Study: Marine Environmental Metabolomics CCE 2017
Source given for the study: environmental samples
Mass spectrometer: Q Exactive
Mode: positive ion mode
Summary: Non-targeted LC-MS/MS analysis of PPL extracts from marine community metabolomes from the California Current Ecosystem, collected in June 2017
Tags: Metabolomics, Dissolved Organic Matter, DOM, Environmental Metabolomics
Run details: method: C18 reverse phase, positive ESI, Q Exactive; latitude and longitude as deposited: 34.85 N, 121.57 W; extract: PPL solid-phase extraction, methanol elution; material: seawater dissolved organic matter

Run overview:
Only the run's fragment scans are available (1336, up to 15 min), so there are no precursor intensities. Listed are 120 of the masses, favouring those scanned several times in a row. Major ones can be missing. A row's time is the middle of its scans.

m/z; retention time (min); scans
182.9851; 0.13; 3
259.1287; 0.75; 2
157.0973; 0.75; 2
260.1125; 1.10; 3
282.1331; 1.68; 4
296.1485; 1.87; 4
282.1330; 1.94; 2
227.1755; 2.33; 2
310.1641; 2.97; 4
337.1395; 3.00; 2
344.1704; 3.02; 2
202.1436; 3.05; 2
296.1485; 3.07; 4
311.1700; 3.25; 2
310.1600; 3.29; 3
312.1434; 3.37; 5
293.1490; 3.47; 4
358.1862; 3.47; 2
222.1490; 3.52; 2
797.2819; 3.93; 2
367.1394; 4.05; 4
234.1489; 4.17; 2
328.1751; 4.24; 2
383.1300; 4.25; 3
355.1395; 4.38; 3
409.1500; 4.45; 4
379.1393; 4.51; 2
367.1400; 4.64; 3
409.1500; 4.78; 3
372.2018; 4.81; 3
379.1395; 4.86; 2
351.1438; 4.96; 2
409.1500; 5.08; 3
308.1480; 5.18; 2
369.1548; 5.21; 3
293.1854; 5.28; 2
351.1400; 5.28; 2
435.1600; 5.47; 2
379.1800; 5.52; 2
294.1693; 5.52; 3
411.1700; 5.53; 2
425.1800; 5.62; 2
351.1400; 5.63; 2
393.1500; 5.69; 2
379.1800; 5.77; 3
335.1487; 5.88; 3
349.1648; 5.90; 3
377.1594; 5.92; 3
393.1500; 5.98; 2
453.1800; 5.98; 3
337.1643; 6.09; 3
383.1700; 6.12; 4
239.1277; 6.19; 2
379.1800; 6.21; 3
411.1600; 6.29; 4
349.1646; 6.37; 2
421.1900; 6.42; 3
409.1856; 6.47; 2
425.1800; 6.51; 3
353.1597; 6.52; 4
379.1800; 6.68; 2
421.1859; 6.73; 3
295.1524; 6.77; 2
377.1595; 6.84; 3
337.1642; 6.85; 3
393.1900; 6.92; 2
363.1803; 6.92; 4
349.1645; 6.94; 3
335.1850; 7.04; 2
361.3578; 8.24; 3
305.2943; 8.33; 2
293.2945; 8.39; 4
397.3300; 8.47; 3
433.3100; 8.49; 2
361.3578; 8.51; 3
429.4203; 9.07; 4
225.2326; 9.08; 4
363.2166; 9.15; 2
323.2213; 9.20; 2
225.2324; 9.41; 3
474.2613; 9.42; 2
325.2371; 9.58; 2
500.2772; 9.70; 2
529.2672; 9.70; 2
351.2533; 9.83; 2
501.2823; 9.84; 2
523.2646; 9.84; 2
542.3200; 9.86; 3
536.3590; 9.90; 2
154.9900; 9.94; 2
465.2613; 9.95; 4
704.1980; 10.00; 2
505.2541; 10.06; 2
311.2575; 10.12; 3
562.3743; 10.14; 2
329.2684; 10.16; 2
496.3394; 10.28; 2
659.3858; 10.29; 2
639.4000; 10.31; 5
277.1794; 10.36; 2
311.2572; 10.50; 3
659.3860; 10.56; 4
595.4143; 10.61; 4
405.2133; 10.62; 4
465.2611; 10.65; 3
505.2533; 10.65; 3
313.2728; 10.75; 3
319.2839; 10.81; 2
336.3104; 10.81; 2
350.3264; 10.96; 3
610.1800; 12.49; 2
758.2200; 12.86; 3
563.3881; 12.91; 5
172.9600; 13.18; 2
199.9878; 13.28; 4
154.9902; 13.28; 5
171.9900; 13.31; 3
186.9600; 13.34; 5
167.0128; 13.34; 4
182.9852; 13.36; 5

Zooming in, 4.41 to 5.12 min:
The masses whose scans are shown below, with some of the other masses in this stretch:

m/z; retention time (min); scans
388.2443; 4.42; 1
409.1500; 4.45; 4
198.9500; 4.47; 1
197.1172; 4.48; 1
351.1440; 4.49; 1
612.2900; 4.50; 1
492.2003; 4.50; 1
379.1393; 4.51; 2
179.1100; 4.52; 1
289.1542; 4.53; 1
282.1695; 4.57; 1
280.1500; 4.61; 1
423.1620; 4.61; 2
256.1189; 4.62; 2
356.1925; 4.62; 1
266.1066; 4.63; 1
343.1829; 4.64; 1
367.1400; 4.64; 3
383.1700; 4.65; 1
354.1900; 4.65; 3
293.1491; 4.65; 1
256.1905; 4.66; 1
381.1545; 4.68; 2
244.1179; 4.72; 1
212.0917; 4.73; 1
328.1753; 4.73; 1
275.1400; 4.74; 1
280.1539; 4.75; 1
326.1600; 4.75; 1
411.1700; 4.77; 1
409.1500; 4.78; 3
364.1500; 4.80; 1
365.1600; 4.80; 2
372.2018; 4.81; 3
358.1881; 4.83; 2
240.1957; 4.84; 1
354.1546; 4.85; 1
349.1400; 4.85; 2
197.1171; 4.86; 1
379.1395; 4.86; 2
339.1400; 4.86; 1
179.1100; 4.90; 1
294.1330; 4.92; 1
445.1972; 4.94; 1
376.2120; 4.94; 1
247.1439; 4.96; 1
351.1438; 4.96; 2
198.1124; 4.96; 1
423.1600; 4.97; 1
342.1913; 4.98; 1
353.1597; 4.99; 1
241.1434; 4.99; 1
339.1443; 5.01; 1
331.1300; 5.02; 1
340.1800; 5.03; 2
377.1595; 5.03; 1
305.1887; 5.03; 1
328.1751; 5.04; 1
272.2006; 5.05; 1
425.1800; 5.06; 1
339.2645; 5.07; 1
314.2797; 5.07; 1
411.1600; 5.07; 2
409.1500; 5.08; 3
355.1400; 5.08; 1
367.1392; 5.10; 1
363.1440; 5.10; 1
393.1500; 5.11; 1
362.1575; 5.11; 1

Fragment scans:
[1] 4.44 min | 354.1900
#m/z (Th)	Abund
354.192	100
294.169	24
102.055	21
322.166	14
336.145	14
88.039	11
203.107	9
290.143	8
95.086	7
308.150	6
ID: Ion formula probably C18H28NO6+. This scan alone may not settle the call.
Fragment ions: 88.039 = C3H6NO2+; 95.086 = C7H11+; 102.055 = C4H8NO2+; 203.107 = C13H15O2+; 308.150 = C16H22NO5+; 322.166 = C17H24NO5+; 354.192 = precursor

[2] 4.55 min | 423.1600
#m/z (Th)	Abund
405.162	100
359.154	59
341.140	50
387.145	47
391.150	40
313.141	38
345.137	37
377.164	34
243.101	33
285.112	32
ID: Not annotated.

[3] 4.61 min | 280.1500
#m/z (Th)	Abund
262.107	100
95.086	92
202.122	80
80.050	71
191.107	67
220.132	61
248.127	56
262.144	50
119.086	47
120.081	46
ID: Low-mass fragments fit 119.086 C9H11+, 80.050 C5H6N+.

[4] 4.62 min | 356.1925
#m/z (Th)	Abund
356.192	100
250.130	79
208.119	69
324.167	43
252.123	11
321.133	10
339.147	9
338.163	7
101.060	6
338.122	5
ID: Neutral losses: CH4O to 324.167. Low-mass fragments fit 101.060 C5H9O2+.

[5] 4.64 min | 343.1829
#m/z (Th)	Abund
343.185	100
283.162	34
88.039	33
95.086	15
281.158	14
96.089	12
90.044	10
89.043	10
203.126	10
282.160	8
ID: Neutral losses: C2H4O2 to 283.162. Low-mass fragments fit 95.086 C7H11+, 88.039 C3H6NO2+.

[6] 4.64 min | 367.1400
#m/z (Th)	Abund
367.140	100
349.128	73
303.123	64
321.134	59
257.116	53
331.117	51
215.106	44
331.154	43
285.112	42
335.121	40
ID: C18H23O8+; most likely C18H22O8 as [M+H]+. No structure assigned.
Fragment ions: 215.106 = C14H15O2+; 257.116 = C16H17O3+; 285.112 = C17H17O4+; 303.123 = C17H19O5+; 321.134 = C17H21O6+; 331.117 = C18H19O6+; 349.128 = C18H21O7+; 367.140 = precursor

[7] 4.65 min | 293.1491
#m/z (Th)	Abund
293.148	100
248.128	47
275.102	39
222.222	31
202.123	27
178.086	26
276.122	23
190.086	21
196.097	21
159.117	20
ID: Reads as calcium adduct ion (CaC9H25N4O4+).

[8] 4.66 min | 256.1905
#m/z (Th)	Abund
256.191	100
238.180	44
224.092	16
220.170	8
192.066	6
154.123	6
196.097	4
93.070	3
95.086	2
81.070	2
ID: C14H26NO3+; most likely C14H25NO3 as [M+H]+. No structure assigned.
Fragment ions: 81.070 = C6H9+; 93.070 = C7H9+; 95.086 = C7H11+; 154.123 = C9H16NO+; 220.170 = C14H22NO+; 238.180 = C14H24NO2+; 256.191 = precursor

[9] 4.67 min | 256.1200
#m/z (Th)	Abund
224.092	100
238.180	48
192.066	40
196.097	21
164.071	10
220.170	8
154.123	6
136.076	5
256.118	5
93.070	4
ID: Ion formula probably C12H18NO5+.
Fragment ions: 136.076 = C8H10NO+; 154.123 = C9H16NO+; 164.071 = C9H10NO2+; 192.066 = C10H10NO3+; 196.097 = C10H14NO3+; 224.092 = C11H14NO4+; 256.118 = precursor

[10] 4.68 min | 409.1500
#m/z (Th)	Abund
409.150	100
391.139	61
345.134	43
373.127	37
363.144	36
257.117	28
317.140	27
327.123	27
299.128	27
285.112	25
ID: Tentatively Eurycomanone, C=C1C(O)C2(O)OCC34C(CC5C(C)=CC(=O)C(O)C5(C)C23)OC(=O)C(O)C14O or a related isomer (C20H24O9, [M+H]+).
Possible structures for C20H24O9 [M+H]+ (probability): Eurycomanone, C=C1C(O)C2(O)OCC34C(CC5C(C)=CC(=O)C(O)C5(C)C23)OC(=O)C(O)C14O (16%); CC1C(=O)OC2C(O)C34C5CC(C(C)(C)C)C36CC(=O)OC6OC4(C(=O)O5)C12O (7%); CC1=CC(=O)C(O)C2(C)C1CC1OC(=O)C(O)C3(O)C(C)C4(O)C(=O)OCC13C42 (4%); other (73%)
Fragment ions: 257.117 = C16H17O3+; 285.112 = C17H17O4+; 299.128 = C18H19O4+; 317.140 = C18H21O5+; 327.123 = C19H19O5+; 345.134 = C19H21O6+; 363.144 = C19H23O7+; 373.127 = C20H21O7+; 391.139 = C20H23O8+; 409.150 = precursor

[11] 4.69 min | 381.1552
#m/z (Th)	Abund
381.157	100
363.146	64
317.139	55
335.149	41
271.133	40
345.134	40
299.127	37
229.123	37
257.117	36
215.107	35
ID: C19H25O8+; most likely C19H24O8 as [M+H]+. No structure assigned. This scan alone may not settle the call.
Fragment ions: 215.107 = C14H15O2+; 229.123 = C15H17O2+; 257.117 = C16H17O3+; 271.133 = C17H19O3+; 299.127 = C18H19O4+; 317.139 = C18H21O5+; 335.149 = C18H23O6+; 345.134 = C19H21O6+; 381.157 = precursor

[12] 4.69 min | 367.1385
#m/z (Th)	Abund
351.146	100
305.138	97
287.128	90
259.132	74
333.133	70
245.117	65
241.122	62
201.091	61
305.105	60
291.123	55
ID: C18H23O8+; most likely C18H22O8 as [M+H]+. No structure assigned. This scan alone may not settle the call.
Fragment ions: 201.091 = C13H13O2+; 241.122 = C16H17O2+; 245.117 = C15H17O3+; 287.128 = C17H19O4+; 291.123 = C16H19O5+; 305.138 = C17H21O5+

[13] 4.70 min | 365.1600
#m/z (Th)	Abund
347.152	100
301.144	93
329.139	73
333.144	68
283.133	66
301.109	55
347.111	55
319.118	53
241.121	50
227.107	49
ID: C19H25O7+; most likely C19H24O7 as [M+H]+. No structure assigned.
Fragment ions: 227.107 = C15H15O2+; 283.133 = C18H19O3+; 301.144 = C18H21O4+; 319.118 = C17H19O6+; 329.139 = C19H21O5+

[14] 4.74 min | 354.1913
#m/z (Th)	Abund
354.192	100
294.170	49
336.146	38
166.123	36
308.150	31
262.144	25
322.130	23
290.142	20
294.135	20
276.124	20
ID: Ion formula probably C18H28NO6+.
Fragment ions: 166.123 = C10H16NO+; 262.144 = C15H20NO3+; 276.124 = C15H18NO4+; 294.170 = C16H24NO4+; 308.150 = C16H22NO5+; 354.192 = precursor

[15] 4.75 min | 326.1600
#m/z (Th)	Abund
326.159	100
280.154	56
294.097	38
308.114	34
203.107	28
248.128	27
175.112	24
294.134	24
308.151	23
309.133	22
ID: C16H24NO6+; most likely C16H23NO6 as [M+H]+. No structure assigned. Likely class: Carboxylic acids and derivatives.
Fragment ions: 175.112 = C12H15O+; 203.107 = C13H15O2+; 248.128 = C14H18NO3+; 280.154 = C15H22NO4+; 294.134 = C15H20NO5+; 308.151 = C16H22NO5+; 309.133 = C16H21O6+; 326.159 = precursor

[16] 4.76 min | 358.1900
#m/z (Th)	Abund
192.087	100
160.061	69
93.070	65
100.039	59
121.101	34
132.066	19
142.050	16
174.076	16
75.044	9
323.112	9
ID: Low-mass fragments fit 142.050 C6H8NO3+, 132.066 C5H10NO3+, 121.101 C9H13+, 100.039 C4H6NO2+, 93.070 C7H9+, 75.044 C3H7O2+.

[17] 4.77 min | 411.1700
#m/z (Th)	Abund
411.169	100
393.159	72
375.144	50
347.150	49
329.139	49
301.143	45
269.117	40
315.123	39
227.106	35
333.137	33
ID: Reads as calcium adduct ion (CaC16H34NO6Cl+).

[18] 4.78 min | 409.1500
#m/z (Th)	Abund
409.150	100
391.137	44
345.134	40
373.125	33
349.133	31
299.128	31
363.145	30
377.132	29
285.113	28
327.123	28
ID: Ion formula probably C20H25O9+.
Fragment ions: 285.113 = C17H17O4+; 299.128 = C18H19O4+; 327.123 = C19H19O5+; 345.134 = C19H21O6+; 363.145 = C19H23O7+; 409.150 = precursor

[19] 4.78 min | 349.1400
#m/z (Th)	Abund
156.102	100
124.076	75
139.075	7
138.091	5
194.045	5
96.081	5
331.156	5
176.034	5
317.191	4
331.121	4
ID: Low-mass fragments fit 156.102 C8H14NO2+, 138.091 C8H12NO+, 124.076 C7H10NO+. Candidate ion formulas, none certain: C17H21N2O6+, score 0.19.

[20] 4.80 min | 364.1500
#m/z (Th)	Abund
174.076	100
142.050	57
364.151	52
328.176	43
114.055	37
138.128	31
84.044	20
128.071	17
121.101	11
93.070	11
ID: Low-mass fragments fit 174.076 C7H12NO4+, 142.050 C6H8NO3+, 138.128 C9H16N+, 128.071 C6H10NO2+, 121.101 C9H13+, 114.055 C5H8NO2+, 93.070 C7H9+, 84.044 C4H6NO+. Often a marker: 84.044 (glutamate or glutamine fragment); isomers are possible.

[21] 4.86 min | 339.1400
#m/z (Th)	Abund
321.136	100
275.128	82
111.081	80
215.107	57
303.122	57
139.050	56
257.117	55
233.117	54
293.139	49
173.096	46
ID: Reads as calcium adduct ion (CaC17H28O2Cl+).

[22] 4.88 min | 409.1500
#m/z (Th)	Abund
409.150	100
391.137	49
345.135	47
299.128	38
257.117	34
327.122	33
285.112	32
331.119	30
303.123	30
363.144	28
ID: C20H25O9+; most likely C20H24O9 as [M+H]+. No structure assigned.
Fragment ions: 257.117 = C16H17O3+; 285.112 = C17H17O4+; 299.128 = C18H19O4+; 303.123 = C17H19O5+; 327.122 = C19H19O5+; 331.119 = C18H19O6+; 345.135 = C19H21O6+; 363.144 = C19H23O7+; 409.150 = precursor

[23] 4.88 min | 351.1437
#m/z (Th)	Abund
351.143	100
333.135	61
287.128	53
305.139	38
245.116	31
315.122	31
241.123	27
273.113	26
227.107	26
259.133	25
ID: C18H23O7+; most likely C18H22O7 as [M+H]+. No structure assigned.
Fragment ions: 227.107 = C15H15O2+; 241.123 = C16H17O2+; 259.133 = C16H19O3+; 273.113 = C16H17O4+; 287.128 = C17H19O4+; 305.139 = C17H21O5+; 315.122 = C18H19O5+; 351.143 = precursor

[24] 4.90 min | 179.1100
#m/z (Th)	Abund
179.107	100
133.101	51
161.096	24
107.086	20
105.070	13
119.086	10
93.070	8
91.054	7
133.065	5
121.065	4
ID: Unknown.

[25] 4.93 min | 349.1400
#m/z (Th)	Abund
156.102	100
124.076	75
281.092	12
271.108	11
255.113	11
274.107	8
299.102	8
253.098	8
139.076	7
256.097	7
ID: Low-mass fragments fit 156.102 C8H14NO2+, 139.076 C8H11O2+, 124.076 C7H10NO+. Candidate ion formulas, none certain: C17H21N2O6+, score 0.17.

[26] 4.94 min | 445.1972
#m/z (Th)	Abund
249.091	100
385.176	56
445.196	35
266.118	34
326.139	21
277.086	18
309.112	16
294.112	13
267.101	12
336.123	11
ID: Neutral losses: C2H4O2 to 385.176. Candidate ion formulas, none certain: C23H29N2O7+, score 0.43.

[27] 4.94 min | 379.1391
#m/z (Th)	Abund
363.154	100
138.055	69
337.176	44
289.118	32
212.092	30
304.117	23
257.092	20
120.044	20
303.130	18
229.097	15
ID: Ion formula probably C19H23O8+. This scan alone may not settle the call. Some main peaks are unassigned, so the spectrum may be mixed.

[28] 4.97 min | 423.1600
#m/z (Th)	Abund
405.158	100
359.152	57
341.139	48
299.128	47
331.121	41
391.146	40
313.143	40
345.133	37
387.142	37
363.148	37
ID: Reads as calcium adduct ion (CaC16H33NO7S+). This scan alone may not settle the call.

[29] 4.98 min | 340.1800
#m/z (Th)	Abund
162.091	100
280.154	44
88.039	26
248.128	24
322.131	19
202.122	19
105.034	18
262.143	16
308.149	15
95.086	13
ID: Reads as calcium adduct ion (CaC17H29N2ONa+).

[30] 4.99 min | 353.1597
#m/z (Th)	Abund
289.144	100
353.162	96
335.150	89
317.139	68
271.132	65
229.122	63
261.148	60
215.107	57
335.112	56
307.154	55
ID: C18H25O7+; most likely C18H24O7 as [M+H]+. No structure assigned.
Possible structures for C18H24O7 [M+H]+ (probability): CC1C(=O)OC2CC34C5CC(C(C)(C)C)C3C(O)OC4(C(=O)O5)C21O (11%); C=C(C)C1C2OC(=O)C1C1(O)C3OC3C3(CCC(C)(O)O3)C1(C)C2O (7%); CC(O)C1OC(=O)CC2C1CC1OC(=O)C3(C)C(O)C4OC4C2(C)C13 (in silico) (5%); other (77%)
Fragment ions: 215.107 = C14H15O2+; 229.122 = C15H17O2+; 261.148 = C16H21O3+; 271.132 = C17H19O3+; 289.144 = C17H21O4+; 307.154 = C17H23O5+; 317.139 = C18H21O5+; 353.162 = precursor

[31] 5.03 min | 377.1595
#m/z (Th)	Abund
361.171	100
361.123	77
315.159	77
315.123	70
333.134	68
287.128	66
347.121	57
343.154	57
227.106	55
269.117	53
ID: Composition C20H25O7+; not identified further.
Fragment ions: 227.106 = C15H15O2+; 269.117 = C17H17O3+; 287.128 = C17H19O4+; 315.123 = C18H19O5+; 315.159 = C19H23O4+; 333.134 = C18H21O6+

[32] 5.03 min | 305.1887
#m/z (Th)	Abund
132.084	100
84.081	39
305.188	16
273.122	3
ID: Low-mass fragments fit 84.081 C5H10N+. Often a marker: 84.081 (lysine or pipecolate immonium); isomers are possible. Candidate ion formulas, none certain: C14H29N2O3S+, score 0.08.

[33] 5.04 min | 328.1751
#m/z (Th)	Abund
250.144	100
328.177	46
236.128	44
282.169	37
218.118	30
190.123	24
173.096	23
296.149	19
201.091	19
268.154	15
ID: C16H26NO6+; most likely C16H25NO6 as [M+H]+. No structure assigned.
Fragment ions: 173.096 = C12H13O+; 190.123 = C12H16NO+; 201.091 = C13H13O2+; 218.118 = C13H16NO2+; 236.128 = C13H18NO3+; 250.144 = C14H20NO3+; 268.154 = C14H22NO4+; 282.169 = C15H24NO4+; 296.149 = C15H22NO5+; 328.177 = precursor

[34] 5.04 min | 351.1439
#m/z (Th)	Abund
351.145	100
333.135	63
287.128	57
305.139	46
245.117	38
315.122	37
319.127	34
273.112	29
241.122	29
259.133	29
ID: C18H23O7+; most likely C18H22O7 as [M+H]+. No structure assigned.
Fragment ions: 241.122 = C16H17O2+; 245.117 = C15H17O3+; 259.133 = C16H19O3+; 273.112 = C16H17O4+; 287.128 = C17H19O4+; 305.139 = C17H21O5+; 315.122 = C18H19O5+; 351.145 = precursor

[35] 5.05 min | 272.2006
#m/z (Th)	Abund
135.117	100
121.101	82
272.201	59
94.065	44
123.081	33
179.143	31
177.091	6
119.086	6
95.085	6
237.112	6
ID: Composition C18H26NO+; not identified further.
Fragment ions: 94.065 = C6H8N+; 95.085 = C7H11+; 119.086 = C9H11+; 121.101 = C9H13+; 123.081 = C8H11O+; 135.117 = C10H15+; 179.143 = C12H19O+; 272.201 = precursor

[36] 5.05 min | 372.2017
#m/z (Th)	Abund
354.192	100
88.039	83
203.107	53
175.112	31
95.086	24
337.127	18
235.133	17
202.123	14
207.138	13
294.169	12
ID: Composition C18H30NO7+; not identified further.
Fragment ions: 88.039 = C3H6NO2+; 95.086 = C7H11+; 175.112 = C12H15O+; 202.123 = C13H16NO+; 203.107 = C13H15O2+; 207.138 = C13H19O2+; 235.133 = C14H19O3+; 294.169 = C16H24NO4+; 354.192 = C18H28NO6+

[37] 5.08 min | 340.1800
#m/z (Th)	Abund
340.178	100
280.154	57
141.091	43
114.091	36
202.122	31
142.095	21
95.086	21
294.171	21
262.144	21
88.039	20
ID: Low-mass fragments fit 141.091 C8H13O2+, 114.091 C6H12NO+, 95.086 C7H11+, 88.039 C3H6NO2+.

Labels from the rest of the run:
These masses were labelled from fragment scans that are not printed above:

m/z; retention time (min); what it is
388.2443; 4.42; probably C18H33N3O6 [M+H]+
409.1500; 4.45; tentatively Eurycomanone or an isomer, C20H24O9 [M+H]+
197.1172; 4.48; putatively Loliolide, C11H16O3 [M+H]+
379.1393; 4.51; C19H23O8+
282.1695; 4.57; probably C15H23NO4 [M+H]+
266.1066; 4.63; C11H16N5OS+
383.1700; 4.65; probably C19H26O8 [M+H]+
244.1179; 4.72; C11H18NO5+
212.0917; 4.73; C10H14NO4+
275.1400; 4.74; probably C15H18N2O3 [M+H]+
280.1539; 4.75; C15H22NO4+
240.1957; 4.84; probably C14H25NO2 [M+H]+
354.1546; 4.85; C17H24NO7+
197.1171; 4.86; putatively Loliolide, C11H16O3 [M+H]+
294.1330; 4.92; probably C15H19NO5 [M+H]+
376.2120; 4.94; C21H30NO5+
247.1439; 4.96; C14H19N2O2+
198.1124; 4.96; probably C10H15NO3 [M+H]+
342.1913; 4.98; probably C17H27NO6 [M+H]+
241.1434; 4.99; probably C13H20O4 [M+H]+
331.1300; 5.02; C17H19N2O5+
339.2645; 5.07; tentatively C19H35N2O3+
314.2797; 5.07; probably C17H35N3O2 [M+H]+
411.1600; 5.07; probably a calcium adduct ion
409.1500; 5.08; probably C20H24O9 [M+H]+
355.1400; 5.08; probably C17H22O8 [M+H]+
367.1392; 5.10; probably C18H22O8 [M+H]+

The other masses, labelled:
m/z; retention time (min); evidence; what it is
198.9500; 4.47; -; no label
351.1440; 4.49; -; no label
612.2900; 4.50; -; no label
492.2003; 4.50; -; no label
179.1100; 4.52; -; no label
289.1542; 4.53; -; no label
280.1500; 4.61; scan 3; no label
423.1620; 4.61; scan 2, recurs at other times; no label (perhaps background, or a peak's tail)
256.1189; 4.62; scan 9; tentatively C12H18NO5+
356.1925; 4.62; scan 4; no label
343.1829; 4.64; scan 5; no label
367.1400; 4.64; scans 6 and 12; probably C18H22O8 [M+H]+
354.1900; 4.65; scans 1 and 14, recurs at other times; tentatively C18H28NO6+ (perhaps background, or a peak's tail)
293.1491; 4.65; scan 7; probably a calcium adduct ion
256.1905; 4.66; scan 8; probably C14H25NO3 [M+H]+
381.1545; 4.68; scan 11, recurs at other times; probably C19H24O8 [M+H]+ (perhaps background, or a peak's tail)
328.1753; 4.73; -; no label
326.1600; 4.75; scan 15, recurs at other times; probably C16H23NO6 [M+H]+ (perhaps background, or a peak's tail)
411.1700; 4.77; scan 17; probably a calcium adduct ion
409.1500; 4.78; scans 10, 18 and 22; tentatively Eurycomanone or an isomer, C20H24O9 [M+H]+
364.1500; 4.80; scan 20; no label
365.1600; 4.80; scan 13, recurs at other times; probably C19H24O7 [M+H]+ (perhaps background, or a peak's tail)
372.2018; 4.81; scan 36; C18H30NO7+
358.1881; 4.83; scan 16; no label
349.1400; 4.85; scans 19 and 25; no label
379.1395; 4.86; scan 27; tentatively C19H23O8+ (the spectrum may be mixed)
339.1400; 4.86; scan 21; probably a calcium adduct ion
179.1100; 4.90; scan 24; no label
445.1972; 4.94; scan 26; no label
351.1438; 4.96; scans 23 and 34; probably C18H22O7 [M+H]+
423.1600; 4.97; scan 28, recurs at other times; probably a calcium adduct ion (perhaps background, or a peak's tail)
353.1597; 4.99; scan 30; probably C18H24O7 [M+H]+
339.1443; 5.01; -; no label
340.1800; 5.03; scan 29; probably a calcium adduct ion
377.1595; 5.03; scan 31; C20H25O7+
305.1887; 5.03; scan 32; no label
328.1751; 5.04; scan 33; probably C16H25NO6 [M+H]+
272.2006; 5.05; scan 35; C18H26NO+
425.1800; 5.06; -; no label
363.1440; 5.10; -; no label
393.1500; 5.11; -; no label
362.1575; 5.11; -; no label